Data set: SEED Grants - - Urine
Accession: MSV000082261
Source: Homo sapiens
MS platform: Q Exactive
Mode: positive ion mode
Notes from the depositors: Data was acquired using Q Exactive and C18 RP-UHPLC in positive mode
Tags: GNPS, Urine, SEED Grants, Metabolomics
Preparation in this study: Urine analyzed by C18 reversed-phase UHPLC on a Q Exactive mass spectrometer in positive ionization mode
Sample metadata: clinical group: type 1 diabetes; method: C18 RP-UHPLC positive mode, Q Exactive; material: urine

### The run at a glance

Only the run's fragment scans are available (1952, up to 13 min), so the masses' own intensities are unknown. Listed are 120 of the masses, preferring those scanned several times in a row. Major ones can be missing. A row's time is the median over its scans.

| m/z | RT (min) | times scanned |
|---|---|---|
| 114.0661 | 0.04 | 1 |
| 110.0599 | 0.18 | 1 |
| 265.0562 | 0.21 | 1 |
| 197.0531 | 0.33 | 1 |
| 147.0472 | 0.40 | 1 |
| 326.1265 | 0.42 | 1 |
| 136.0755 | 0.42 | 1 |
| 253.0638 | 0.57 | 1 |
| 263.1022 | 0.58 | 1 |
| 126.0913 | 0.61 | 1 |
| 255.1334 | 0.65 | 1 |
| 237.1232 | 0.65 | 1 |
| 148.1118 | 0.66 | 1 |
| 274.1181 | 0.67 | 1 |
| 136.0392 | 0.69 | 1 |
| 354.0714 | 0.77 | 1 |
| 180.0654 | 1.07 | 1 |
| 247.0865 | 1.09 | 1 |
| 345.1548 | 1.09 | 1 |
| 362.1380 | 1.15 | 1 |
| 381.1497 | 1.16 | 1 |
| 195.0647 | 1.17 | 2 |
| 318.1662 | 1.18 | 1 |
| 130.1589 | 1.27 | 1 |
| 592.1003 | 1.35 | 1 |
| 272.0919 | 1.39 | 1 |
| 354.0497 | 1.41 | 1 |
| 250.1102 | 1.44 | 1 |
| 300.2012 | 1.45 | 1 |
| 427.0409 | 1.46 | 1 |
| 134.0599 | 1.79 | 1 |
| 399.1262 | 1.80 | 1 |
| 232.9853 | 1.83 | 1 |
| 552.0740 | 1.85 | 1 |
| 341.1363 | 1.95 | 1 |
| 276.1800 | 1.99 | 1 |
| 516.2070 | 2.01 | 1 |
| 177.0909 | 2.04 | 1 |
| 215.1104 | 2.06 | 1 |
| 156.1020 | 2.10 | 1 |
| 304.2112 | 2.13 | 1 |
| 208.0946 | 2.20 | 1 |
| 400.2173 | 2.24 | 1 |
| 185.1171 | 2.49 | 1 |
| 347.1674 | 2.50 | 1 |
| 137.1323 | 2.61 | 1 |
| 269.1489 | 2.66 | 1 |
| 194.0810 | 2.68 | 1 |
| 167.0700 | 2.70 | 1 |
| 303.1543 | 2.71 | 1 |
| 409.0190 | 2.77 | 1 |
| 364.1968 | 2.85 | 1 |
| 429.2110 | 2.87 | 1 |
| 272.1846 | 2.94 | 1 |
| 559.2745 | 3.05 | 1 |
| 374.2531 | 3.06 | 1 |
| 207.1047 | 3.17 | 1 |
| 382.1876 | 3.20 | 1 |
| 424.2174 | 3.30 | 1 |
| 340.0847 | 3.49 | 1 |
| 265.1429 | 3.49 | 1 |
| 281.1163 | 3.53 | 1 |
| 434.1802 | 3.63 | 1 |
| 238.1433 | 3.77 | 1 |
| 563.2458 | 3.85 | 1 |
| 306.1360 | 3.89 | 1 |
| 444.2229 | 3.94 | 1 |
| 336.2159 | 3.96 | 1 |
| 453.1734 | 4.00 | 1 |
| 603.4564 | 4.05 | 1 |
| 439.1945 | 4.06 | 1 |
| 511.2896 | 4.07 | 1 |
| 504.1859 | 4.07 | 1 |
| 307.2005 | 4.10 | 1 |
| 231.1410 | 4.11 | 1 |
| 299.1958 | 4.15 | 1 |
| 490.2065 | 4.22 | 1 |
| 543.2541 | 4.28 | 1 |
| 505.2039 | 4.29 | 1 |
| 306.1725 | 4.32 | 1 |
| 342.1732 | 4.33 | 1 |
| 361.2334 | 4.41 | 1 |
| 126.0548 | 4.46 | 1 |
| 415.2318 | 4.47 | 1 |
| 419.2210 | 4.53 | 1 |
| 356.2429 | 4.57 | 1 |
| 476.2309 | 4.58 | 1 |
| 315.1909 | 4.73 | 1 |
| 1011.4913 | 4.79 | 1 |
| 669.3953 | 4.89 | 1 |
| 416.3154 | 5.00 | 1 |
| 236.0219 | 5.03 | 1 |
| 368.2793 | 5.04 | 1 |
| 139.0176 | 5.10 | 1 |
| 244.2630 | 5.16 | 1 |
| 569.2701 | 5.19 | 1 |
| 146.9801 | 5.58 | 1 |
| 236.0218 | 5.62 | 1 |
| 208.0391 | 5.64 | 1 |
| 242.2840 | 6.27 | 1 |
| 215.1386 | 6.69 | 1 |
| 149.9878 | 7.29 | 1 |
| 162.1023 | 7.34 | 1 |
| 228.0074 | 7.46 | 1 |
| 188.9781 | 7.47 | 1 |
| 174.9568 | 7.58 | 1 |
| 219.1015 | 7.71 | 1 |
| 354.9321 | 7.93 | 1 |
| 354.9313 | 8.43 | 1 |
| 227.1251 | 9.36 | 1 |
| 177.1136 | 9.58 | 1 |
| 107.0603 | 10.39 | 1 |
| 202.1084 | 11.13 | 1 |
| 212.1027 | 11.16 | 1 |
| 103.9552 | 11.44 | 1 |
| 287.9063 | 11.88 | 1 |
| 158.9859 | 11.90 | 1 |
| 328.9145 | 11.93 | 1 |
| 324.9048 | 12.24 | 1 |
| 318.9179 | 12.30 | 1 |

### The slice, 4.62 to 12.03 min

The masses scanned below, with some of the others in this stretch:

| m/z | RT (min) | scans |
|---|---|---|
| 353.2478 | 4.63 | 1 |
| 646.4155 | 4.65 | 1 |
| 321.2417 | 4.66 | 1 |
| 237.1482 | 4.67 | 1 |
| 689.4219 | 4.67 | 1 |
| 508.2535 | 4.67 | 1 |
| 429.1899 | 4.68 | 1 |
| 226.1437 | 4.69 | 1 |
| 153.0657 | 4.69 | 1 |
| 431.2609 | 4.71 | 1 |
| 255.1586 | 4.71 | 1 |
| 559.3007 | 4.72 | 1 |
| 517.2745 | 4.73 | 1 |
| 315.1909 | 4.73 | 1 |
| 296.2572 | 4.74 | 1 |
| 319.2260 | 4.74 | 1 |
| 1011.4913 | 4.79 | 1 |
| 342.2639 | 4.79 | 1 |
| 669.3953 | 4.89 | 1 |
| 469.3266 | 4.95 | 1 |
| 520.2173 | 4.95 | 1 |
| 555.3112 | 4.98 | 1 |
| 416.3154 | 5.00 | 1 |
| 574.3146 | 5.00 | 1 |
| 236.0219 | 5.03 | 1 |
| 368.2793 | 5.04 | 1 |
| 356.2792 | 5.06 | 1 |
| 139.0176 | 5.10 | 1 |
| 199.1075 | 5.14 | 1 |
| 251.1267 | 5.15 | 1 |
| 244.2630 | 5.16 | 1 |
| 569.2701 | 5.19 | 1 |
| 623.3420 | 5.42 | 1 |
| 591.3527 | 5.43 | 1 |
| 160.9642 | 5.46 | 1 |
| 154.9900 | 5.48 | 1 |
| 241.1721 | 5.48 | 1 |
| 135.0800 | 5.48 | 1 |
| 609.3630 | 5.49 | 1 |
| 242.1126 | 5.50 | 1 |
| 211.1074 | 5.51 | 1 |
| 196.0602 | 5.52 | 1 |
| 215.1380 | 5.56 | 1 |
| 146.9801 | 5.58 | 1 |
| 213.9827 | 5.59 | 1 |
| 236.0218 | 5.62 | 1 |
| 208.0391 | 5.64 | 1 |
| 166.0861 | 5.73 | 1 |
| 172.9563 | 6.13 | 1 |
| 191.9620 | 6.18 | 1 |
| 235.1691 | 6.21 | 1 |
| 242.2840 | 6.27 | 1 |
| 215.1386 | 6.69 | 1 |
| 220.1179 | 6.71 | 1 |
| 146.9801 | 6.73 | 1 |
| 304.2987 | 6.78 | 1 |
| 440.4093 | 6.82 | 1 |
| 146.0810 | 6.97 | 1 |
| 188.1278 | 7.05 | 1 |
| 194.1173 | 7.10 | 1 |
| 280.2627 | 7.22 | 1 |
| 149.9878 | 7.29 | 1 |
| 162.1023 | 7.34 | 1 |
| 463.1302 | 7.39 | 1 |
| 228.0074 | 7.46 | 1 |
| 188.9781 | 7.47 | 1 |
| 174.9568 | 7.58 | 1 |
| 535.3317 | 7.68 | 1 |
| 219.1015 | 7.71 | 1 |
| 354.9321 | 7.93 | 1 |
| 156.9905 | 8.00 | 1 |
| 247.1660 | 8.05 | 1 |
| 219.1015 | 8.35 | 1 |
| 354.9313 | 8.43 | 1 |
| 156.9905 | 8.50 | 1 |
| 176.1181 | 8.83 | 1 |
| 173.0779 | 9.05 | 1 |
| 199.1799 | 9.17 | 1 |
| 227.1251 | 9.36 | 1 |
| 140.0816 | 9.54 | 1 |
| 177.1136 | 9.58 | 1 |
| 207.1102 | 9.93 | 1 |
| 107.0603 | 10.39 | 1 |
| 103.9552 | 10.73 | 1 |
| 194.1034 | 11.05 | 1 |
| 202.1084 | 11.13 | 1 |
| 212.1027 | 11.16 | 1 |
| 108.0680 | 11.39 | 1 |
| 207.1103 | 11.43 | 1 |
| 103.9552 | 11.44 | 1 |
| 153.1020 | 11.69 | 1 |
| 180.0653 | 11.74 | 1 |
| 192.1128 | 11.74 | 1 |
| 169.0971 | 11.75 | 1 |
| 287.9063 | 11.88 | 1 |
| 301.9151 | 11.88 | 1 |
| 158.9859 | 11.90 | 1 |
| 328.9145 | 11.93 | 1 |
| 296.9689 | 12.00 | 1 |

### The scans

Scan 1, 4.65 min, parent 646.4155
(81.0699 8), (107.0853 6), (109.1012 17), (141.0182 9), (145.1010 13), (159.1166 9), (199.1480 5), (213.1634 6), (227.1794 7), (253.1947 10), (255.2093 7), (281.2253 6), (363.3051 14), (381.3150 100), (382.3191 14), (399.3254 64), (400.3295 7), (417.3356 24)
Ion C33H60NO11+, likely [M+NH4]+ of C33H56O11; structure open.

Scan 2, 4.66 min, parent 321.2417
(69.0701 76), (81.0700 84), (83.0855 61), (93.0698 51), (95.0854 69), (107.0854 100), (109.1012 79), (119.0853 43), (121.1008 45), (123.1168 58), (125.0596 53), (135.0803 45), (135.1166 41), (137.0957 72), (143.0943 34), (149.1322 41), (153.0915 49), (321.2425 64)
Ion formula C20H33O3+; adduct and structure open.
Annotated peaks: 69.0701 C5H9+; 81.0700 C6H9+; 83.0855 C6H11+; 93.0698 C7H9+; 95.0854 C7H11+; 107.0854 C8H11+; 109.1012 C8H13+; 119.0853 C9H11+; 121.1008 C9H13+; 123.1168 C9H15+; 125.0596 C7H9O2+; 135.0803 C9H11O+; 135.1166 C10H15+; 137.0957 C9H13O+; 149.1322 C11H17+; 153.0915 C9H13O2+; 321.2425 C20H33O3+ (precursor)

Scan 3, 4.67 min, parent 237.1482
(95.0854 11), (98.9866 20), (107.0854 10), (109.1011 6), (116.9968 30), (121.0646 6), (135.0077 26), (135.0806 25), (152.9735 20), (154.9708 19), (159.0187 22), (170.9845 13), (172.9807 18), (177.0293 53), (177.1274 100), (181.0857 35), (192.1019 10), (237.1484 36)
Ion formula probably C14H21O3+. Much of the strong signal is not assigned to this ion.

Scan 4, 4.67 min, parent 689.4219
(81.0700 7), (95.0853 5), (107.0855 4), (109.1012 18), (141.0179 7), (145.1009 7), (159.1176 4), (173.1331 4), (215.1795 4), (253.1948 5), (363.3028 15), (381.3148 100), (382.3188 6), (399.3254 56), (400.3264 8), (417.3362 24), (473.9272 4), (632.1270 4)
Small ions: 145.1009 C11H13+, 109.1012 C8H13+, 95.0853 C7H11+, 81.0700 C6H9+. Tentative formulas, best first: C37H62NaO10+, score 0.17.

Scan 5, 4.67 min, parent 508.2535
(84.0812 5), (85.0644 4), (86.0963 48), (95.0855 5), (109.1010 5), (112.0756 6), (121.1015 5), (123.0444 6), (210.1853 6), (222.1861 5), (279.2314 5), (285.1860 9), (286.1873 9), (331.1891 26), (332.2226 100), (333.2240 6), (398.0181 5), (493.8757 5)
Ion C26H38NO9+, likely [M+H]+ of C26H37NO9; structure open.
Annotated peaks: 84.0812 C5H10N+; 85.0644 C5H9O+; 86.0963 C5H12N+; 95.0855 C7H11+; 109.1010 C8H13+; 112.0756 C6H10NO+; 121.1015 C9H13+; 123.0444 C7H7O2+; 210.1853 C13H24NO+; 222.1861 C14H24NO+; 279.2314 C18H31O2+; 285.1860 C19H25O2+; 331.1891 C20H27O4+; 332.2226 C20H30NO3+

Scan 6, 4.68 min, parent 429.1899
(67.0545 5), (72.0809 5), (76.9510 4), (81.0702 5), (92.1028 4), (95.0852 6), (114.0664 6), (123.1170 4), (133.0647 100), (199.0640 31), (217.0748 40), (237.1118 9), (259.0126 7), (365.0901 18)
Ion formula probably C24H29O7+.
Annotated peaks: 67.0545 C5H7+; 81.0702 C6H9+; 95.0852 C7H11+; 123.1170 C9H15+; 133.0647 C9H9O+; 237.1118 C13H17O4+

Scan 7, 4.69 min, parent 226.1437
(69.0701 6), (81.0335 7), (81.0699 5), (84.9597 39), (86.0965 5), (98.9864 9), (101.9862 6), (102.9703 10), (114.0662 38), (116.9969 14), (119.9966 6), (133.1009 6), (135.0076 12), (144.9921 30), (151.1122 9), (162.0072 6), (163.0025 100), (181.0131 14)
Ion formula probably C12H20NO3+. The call may need more than this one scan. Much of the strong signal is not assigned to this ion.

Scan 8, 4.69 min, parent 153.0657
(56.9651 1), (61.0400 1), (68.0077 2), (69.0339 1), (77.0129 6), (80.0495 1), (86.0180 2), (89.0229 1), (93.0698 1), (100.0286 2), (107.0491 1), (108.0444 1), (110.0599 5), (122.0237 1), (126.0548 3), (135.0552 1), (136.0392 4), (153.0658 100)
Likely N1-Methyl-2-pyridone-5-carboxamide, Cn1cc(C(N)=O)ccc1=O (C7H8N2O2, [M+H]+).
Annotated peaks: 69.0339 C4H5O+; 77.0129 C4HN2+; 80.0495 C5H6N+; 108.0444 C6H6NO+; 110.0599 C6H8NO+; 122.0237 C6H4NO2+; 126.0548 C6H8NO2+; 135.0552 C7H7N2O+; 136.0392 C7H6NO2+; 153.0658 C7H9N2O2+ (precursor)
Candidates for C7H8N2O2 [M+H]+, with the chance of each: N1-Methyl-2-pyridone-5-carboxamide, Cn1cc(C(N)=O)ccc1=O 0.86; none of these 0.14

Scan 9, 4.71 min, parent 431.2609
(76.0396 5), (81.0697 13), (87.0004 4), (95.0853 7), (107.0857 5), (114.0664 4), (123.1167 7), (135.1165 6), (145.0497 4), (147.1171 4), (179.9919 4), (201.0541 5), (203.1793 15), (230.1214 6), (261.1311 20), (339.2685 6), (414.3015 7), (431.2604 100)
Small ions: 147.1171 C11H15+, 145.0497 C6H9O4+, 135.1165 C10H15+, 123.1167 C9H15+, 107.0857 C8H11+, 95.0853 C7H11+, 81.0697 C6H9+, 76.0396 C2H6NO2+.

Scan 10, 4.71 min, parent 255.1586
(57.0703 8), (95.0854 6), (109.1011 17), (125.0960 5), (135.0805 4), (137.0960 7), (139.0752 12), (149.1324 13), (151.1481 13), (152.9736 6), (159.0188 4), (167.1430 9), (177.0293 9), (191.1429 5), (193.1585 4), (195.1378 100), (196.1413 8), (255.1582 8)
Ion C14H23O4+, likely [M+H]+ of C14H22O4; structure open.
Annotated peaks: 57.0703 C4H9+; 95.0854 C7H11+; 109.1011 C8H13+; 125.0960 C8H13O+; 135.0805 C9H11O+; 137.0960 C9H13O+; 139.0752 C8H11O2+; 149.1324 C11H17+; 151.1481 C11H19+; 167.1430 C11H19O+; 191.1429 C13H19O+; 195.1378 C12H19O2+; 255.1582 C14H23O4+ (precursor)

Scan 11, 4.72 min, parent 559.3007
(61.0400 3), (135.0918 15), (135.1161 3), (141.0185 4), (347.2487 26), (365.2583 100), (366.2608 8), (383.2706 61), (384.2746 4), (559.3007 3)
Ion formula probably C30H43N2O8+.
Annotated peaks: 135.0918 C8H11N2+; 347.2487 C24H31N2+; 365.2583 C24H33N2O+; 383.2706 C24H35N2O2+; 559.3007 C30H43N2O8+ (precursor)

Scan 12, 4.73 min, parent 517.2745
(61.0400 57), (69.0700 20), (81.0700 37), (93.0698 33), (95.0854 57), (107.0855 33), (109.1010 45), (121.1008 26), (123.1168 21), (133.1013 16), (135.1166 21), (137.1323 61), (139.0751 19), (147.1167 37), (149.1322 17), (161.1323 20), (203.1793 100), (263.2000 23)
Small ions: 161.1323 C12H17+, 149.1322 C11H17+, 147.1167 C11H15+, 137.1323 C10H17+, 135.1166 C10H15+, 133.1013 C10H13+, 123.1168 C9H15+, 121.1008 C9H13+, 109.1010 C8H13+, 107.0855 C8H11+, 95.0854 C7H11+, 93.0698 C7H9+, 81.0700 C6H9+, 69.0700 C5H9+. Tentative formulas, best first: C24H41N2O10+, score 0.48.

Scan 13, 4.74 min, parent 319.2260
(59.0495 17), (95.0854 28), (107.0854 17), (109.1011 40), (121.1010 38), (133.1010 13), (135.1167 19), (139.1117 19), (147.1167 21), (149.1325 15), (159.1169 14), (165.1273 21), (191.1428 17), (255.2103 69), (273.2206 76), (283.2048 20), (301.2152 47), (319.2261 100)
Ion formula C20H31O3+; adduct and structure open. Likely class: Prenol lipids.
Annotated peaks: 59.0495 C3H7O+; 95.0854 C7H11+; 107.0854 C8H11+; 109.1011 C8H13+; 121.1010 C9H13+; 133.1010 C10H13+; 135.1167 C10H15+; 139.1117 C9H15O+; 147.1167 C11H15+; 149.1325 C11H17+; 159.1169 C12H15+; 165.1273 C11H17O+; 191.1428 C13H19O+; 255.2103 C19H27+; 273.2206 C19H29O+; 283.2048 C20H27O+; 301.2152 C20H29O2+; 319.2261 C20H31O3+ (precursor)

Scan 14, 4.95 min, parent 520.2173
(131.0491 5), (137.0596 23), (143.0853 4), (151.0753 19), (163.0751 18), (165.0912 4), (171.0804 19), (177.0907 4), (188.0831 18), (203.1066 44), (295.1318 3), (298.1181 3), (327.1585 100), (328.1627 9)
Ion C26H34NO10+, likely [M+NH4]+ of C26H30O10; structure open.
Annotated peaks: 131.0491 C9H7O+; 137.0596 C8H9O2+; 143.0853 C11H11+; 151.0753 C9H11O2+; 163.0751 C10H11O2+; 171.0804 C12H11O+; 177.0907 C11H13O2+; 188.0831 C12H12O2+•; 203.1066 C13H15O2+; 327.1585 C20H23O4+

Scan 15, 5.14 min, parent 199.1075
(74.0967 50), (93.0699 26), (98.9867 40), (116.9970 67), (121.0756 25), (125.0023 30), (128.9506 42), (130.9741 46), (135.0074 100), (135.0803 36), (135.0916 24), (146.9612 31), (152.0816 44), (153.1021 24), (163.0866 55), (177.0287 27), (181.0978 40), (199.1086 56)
Ion formula C9H15N2O3+; adduct and structure open. This ion alone may not settle the call. Much of the strong signal is not assigned to this ion.

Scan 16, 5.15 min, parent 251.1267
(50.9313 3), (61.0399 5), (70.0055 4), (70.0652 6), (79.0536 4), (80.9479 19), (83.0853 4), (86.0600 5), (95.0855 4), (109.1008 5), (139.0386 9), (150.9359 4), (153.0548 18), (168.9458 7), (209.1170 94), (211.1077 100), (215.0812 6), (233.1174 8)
Ion formula probably C14H19O4+. Much of the strong signal is not assigned to this ion.

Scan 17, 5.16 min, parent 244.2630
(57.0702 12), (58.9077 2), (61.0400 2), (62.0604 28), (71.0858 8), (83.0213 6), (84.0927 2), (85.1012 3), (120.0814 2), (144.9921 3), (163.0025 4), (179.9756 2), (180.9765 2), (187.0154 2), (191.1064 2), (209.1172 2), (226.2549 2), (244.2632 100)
Ion C15H34NO+, likely [M+H]+ of C15H33NO; structure open.
Annotated peaks: 57.0702 C4H9+; 62.0604 C2H8NO+; 71.0858 C5H11+; 85.1012 C6H13+; 244.2632 C15H34NO+ (precursor)
Candidates for C15H33NO [M+H]+, with the chance of each: 2-(tridecan-2-ylamino)ethanol, CCCCCCCCCCCC(C)NCCO 0.34; 2-tridecoxyethanamine, CCCCCCCCCCCCCOCCN 0.06; none of these 0.60

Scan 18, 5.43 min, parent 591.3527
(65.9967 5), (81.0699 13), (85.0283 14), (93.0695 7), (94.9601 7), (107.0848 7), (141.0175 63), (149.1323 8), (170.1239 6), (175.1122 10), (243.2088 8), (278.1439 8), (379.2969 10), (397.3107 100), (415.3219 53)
Ion C33H51O9+, likely [M+H]+ of C33H50O9; structure open. Likely class: Steroids and steroid derivatives.
Annotated peaks: 81.0699 C6H9+; 85.0283 C4H5O2+; 93.0695 C7H9+; 107.0848 C8H11+; 141.0175 C6H5O4+; 149.1323 C11H17+; 175.1122 C12H15O+; 397.3107 C27H41O2+; 415.3219 C27H43O3+

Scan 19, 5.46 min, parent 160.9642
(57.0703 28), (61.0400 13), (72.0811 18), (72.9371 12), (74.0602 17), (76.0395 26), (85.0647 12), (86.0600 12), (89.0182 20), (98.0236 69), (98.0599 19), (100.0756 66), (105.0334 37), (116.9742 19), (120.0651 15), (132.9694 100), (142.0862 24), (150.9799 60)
Neutral losses: CO to 132.9694, CO2 to 116.9742.

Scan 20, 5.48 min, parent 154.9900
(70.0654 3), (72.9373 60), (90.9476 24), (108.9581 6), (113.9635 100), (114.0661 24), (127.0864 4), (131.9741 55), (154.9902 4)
Likely inorganic or metal-containing ion.

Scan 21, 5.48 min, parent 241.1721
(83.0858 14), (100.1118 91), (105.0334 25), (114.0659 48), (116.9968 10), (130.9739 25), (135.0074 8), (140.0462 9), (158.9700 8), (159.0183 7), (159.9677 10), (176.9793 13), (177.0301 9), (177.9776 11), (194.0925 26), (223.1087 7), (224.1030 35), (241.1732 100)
Small ions: 100.1118 C6H14N+, 83.0858 C6H11+.

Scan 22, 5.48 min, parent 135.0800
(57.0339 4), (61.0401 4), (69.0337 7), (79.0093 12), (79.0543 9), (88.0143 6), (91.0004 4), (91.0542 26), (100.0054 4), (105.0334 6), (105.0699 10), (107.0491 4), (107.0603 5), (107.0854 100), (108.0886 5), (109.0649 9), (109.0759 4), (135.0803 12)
Ion C9H11O+, likely [M+H]+ of C9H10O; structure open.
Annotated peaks: 57.0339 C3H5O+; 69.0337 C4H5O+; 79.0543 C6H7+; 91.0542 C7H7+; 105.0334 C7H5O+; 105.0699 C8H9+; 107.0854 C8H11+; 109.0649 C7H9O+; 135.0803 C9H11O+ (precursor)

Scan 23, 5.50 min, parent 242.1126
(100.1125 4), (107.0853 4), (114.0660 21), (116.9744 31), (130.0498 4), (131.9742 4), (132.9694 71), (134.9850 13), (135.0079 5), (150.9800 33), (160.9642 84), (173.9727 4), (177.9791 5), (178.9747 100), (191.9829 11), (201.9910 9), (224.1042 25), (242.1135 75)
Likely inorganic or metal-containing ion.

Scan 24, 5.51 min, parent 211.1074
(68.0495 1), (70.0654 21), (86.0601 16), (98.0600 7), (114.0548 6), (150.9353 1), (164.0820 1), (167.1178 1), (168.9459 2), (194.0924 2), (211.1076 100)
Tentatively Cyclic-Pro-hyp, O=C1C2CC(O)CN2C(=O)C2CCCN12 or a related isomer (C10H14N2O3, [M+H]+). Likely class: Carboxylic acids and derivatives.
Annotated peaks: 70.0654 C4H8N+; 86.0601 C4H8NO+; 98.0600 C5H8NO+; 114.0548 C5H8NO2+; 211.1076 C10H15N2O3+ (precursor)

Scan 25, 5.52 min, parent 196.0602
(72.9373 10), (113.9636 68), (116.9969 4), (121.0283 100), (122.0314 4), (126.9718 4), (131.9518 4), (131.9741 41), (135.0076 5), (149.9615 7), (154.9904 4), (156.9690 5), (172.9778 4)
Ion formula C9H10NO4+; adduct and structure open.

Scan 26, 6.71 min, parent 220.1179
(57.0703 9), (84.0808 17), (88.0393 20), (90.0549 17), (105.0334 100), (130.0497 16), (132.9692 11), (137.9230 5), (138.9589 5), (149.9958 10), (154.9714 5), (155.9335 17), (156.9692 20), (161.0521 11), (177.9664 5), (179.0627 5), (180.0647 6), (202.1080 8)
Ion C9H18NO5+, likely [M+H]+ of C9H17NO5; structure open.
Annotated peaks: 57.0703 C4H9+; 84.0808 C5H10N+; 88.0393 C3H6NO2+; 90.0549 C3H8NO2+; 105.0334 C7H5O+; 130.0497 C5H8NO3+; 202.1080 C9H16NO4+
Candidates for C9H17NO5 [M+H]+, with the chance of each: pantothenic acid, CC(C)(CO)C(O)C(=O)NCCC(=O)O 0.08; 2-[(2,4-dihydroxy-3,3-dimethylbutanoyl)amino]propanoic acid, CC(NC(=O)C(O)C(C)(C)CO)C(=O)O 0.05; none of these 0.87

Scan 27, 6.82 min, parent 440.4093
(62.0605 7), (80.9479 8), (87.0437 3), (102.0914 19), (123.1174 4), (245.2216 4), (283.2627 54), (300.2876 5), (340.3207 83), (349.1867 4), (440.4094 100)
Ion C27H54NO3+, likely [M+H]+ of C27H53NO3; structure open.
Annotated peaks: 62.0605 C2H8NO+; 87.0437 C4H7O2+; 102.0914 C5H12NO+; 123.1174 C9H15+; 283.2627 C18H35O2+; 340.3207 C21H42NO2+; 440.4094 C27H54NO3+ (precursor)
Candidates for C27H53NO3 [M+H]+, with the chance of each: CCCCCCCCCCCCCCCC(=O)OCCN1C(C)(C)CC(O)CC1(C)C (in silico) 0.20; none of these 0.80

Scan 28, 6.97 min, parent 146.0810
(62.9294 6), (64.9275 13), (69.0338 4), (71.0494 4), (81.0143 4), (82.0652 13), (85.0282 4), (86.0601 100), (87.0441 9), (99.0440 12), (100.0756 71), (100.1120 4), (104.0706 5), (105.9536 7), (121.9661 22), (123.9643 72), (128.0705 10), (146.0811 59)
Ion C6H12NO3+, likely [M+H]+ of C6H11NO3; structure open.
Annotated peaks: 69.0338 C4H5O+; 71.0494 C4H7O+; 82.0652 C5H8N+; 85.0282 C4H5O2+; 86.0601 C4H8NO+; 87.0441 C4H7O2+; 99.0440 C5H7O2+; 100.0756 C5H10NO+; 104.0706 C4H10NO2+; 128.0705 C6H10NO2+; 146.0811 C6H12NO3+ (precursor)

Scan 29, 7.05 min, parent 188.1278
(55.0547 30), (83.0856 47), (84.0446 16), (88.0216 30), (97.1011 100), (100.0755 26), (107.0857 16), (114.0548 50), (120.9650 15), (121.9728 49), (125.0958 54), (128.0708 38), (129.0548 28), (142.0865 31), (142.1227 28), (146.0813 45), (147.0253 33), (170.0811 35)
Ion formula C9H18NO3+; adduct and structure open.
Annotated peaks: 55.0547 C4H7+; 83.0856 C6H11+; 84.0446 C4H6NO+; 97.1011 C7H13+; 100.0755 C5H10NO+; 107.0857 C8H11+; 114.0548 C5H8NO2+; 125.0958 C8H13O+; 128.0708 C6H10NO2+; 129.0548 C6H9O3+; 142.0865 C7H12NO2+; 142.1227 C8H16NO+; 146.0813 C6H12NO3+

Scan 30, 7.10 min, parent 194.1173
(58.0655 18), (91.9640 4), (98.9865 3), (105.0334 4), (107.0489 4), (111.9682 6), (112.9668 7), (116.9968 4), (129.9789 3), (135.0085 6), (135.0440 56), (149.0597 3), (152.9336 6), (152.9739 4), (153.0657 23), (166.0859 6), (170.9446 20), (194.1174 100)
Ion formula C11H16NO2+; adduct and structure open.
Annotated peaks: 58.0655 C3H8N+; 105.0334 C7H5O+; 107.0489 C7H7O+; 135.0440 C8H7O2+; 149.0597 C9H9O2+; 166.0859 C9H12NO2+; 194.1174 C11H16NO2+ (precursor)

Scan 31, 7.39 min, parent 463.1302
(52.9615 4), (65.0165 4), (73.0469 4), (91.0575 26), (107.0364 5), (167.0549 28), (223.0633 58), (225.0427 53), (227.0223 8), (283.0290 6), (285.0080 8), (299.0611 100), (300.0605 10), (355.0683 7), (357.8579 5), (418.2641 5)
Likely siloxane background ion.

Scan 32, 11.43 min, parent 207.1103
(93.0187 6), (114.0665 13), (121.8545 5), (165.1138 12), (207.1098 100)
Tentatively N-[3-(2-oxopyrrolidin-1-yl)propyl]acetamide, CC(=O)NCCCN1CCCC1=O (C9H16N2O2, [M+Na]+). This ion alone may not settle the call.

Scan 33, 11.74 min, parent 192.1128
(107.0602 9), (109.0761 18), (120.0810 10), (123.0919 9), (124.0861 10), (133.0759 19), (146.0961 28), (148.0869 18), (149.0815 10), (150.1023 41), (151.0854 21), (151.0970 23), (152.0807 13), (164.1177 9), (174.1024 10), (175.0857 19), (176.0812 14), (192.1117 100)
Ion formula C10H14N3O+; adduct and structure open.
Annotated peaks: 107.0602 C6H7N2+; 109.0761 C6H9N2+; 120.0810 C8H10N+; 123.0919 C7H11N2+; 124.0861 C6H10N3+; 133.0759 C8H9N2+; 148.0869 C8H10N3+; 150.1023 C8H12N3+; 164.1177 C9H14N3+; 174.1024 C10H12N3+; 175.0857 C10H11N2O+; 176.0812 C9H10N3O+; 192.1117 C10H14N3O+ (precursor)

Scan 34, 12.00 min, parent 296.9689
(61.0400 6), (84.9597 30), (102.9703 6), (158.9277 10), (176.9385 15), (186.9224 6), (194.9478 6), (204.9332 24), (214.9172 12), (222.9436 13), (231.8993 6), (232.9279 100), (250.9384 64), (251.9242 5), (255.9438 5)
Likely inorganic or metal-containing ion.

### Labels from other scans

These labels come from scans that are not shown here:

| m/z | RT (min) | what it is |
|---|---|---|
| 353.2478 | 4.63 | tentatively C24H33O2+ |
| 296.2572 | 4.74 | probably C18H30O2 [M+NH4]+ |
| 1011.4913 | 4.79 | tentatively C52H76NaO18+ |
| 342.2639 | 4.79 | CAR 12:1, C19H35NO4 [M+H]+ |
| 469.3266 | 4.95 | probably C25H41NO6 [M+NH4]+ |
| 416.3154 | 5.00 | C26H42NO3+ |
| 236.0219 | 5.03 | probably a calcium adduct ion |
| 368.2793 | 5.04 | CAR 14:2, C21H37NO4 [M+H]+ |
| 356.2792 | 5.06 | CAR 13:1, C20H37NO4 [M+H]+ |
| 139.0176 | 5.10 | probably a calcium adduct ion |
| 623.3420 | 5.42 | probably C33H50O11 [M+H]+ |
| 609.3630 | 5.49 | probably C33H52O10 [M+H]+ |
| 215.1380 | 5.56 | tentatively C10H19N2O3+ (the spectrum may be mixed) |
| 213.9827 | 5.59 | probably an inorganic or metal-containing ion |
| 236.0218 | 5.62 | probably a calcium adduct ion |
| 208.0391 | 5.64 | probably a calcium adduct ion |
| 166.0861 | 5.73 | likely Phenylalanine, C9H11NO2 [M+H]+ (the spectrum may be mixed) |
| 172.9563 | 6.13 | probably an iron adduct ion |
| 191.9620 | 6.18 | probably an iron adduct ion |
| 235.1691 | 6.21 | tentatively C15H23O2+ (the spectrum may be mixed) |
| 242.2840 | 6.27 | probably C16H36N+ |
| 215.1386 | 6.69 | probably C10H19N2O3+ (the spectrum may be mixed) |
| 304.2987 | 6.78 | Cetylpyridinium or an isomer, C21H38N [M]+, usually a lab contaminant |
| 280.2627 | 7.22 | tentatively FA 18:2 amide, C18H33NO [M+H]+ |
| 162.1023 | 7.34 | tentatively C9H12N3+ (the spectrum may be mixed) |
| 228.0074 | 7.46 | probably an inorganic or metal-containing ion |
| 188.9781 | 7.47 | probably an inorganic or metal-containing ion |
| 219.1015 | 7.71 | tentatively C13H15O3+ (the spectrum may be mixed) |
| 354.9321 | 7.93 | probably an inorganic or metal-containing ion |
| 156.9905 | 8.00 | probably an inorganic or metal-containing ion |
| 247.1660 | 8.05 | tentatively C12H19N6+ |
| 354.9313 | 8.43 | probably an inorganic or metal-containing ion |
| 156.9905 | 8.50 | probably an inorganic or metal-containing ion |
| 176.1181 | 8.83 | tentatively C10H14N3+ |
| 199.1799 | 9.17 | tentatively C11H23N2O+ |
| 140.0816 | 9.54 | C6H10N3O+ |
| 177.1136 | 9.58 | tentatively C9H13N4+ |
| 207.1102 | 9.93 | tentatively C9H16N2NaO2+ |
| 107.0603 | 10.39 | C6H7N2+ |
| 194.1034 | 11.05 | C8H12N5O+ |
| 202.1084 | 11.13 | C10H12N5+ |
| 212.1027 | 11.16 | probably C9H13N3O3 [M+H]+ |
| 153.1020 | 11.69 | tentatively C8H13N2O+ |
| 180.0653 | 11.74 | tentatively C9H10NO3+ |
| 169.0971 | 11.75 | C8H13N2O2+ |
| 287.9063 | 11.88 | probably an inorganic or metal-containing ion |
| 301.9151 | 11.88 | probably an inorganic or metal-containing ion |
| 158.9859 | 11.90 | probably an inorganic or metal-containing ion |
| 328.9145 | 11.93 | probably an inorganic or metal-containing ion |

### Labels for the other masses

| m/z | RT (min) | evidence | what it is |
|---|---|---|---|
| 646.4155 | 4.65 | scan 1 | probably C33H56O11 [M+NH4]+ |
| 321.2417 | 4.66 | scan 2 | C20H33O3+ |
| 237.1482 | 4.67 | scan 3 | tentatively C14H21O3+ (the spectrum may be mixed) |
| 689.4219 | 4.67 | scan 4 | unknown |
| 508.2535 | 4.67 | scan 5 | probably C26H37NO9 [M+H]+ |
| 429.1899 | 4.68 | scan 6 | tentatively C24H29O7+ |
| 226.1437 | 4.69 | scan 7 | tentatively C12H20NO3+ (the spectrum may be mixed) |
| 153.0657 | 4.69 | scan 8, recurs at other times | likely N1-Methyl-2-pyridone-5-carboxamide, C7H8N2O2 [M+H]+ (perhaps background, or a peak's tail) |
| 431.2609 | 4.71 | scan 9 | unknown |
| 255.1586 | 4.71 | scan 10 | probably C14H22O4 [M+H]+ |
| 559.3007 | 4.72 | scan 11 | tentatively C30H43N2O8+ |
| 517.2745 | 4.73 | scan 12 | unknown |
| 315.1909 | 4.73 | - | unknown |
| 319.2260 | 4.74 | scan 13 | C20H31O3+ |
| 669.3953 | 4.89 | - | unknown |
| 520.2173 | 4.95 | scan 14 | probably C26H30O10 [M+NH4]+ |
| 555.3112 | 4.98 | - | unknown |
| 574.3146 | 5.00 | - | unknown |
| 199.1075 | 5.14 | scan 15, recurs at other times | probably C9H15N2O3+ (the spectrum may be mixed) (perhaps background, or a peak's tail) |
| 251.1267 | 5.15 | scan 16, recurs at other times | tentatively C14H19O4+ (the spectrum may be mixed) (perhaps background, or a peak's tail) |
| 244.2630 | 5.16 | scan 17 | probably C15H33NO [M+H]+ |
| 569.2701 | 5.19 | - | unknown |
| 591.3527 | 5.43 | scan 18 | probably C33H50O9 [M+H]+ |
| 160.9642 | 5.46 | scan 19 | unknown |
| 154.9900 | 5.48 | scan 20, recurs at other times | probably an inorganic or metal-containing ion (perhaps background, or a peak's tail) |
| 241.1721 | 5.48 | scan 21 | unknown |
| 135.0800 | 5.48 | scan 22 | probably C9H10O [M+H]+ |
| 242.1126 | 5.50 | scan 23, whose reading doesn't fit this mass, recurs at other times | unknown (perhaps background, or a peak's tail) |
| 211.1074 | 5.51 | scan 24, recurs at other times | tentatively Cyclic-Pro-hyp or an isomer, C10H14N2O3 [M+H]+ (perhaps background, or a peak's tail) |
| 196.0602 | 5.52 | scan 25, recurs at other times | probably C9H10NO4+ (perhaps background, or a peak's tail) |
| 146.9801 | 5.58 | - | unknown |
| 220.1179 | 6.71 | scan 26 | probably C9H17NO5 [M+H]+ |
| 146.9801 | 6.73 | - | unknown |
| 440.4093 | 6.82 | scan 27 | probably C27H53NO3 [M+H]+ |
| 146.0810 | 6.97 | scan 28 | probably C6H11NO3 [M+H]+ |
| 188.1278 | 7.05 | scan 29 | C9H18NO3+ |
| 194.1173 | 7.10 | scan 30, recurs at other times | C11H16NO2+ (perhaps background, or a peak's tail) |
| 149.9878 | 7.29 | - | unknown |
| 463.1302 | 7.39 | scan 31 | probably a siloxane background ion |
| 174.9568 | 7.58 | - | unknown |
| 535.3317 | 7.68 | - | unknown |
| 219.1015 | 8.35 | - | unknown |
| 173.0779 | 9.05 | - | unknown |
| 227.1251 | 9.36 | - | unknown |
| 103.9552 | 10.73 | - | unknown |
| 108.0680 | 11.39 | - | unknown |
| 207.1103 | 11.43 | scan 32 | tentatively N-[3-(2-oxopyrrolidin-1-yl)propyl]acetamide, C9H16N2O2 [M+Na]+ |
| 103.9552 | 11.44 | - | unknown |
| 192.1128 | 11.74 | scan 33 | C10H14N3O+ |
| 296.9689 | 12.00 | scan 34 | probably an inorganic or metal-containing ion |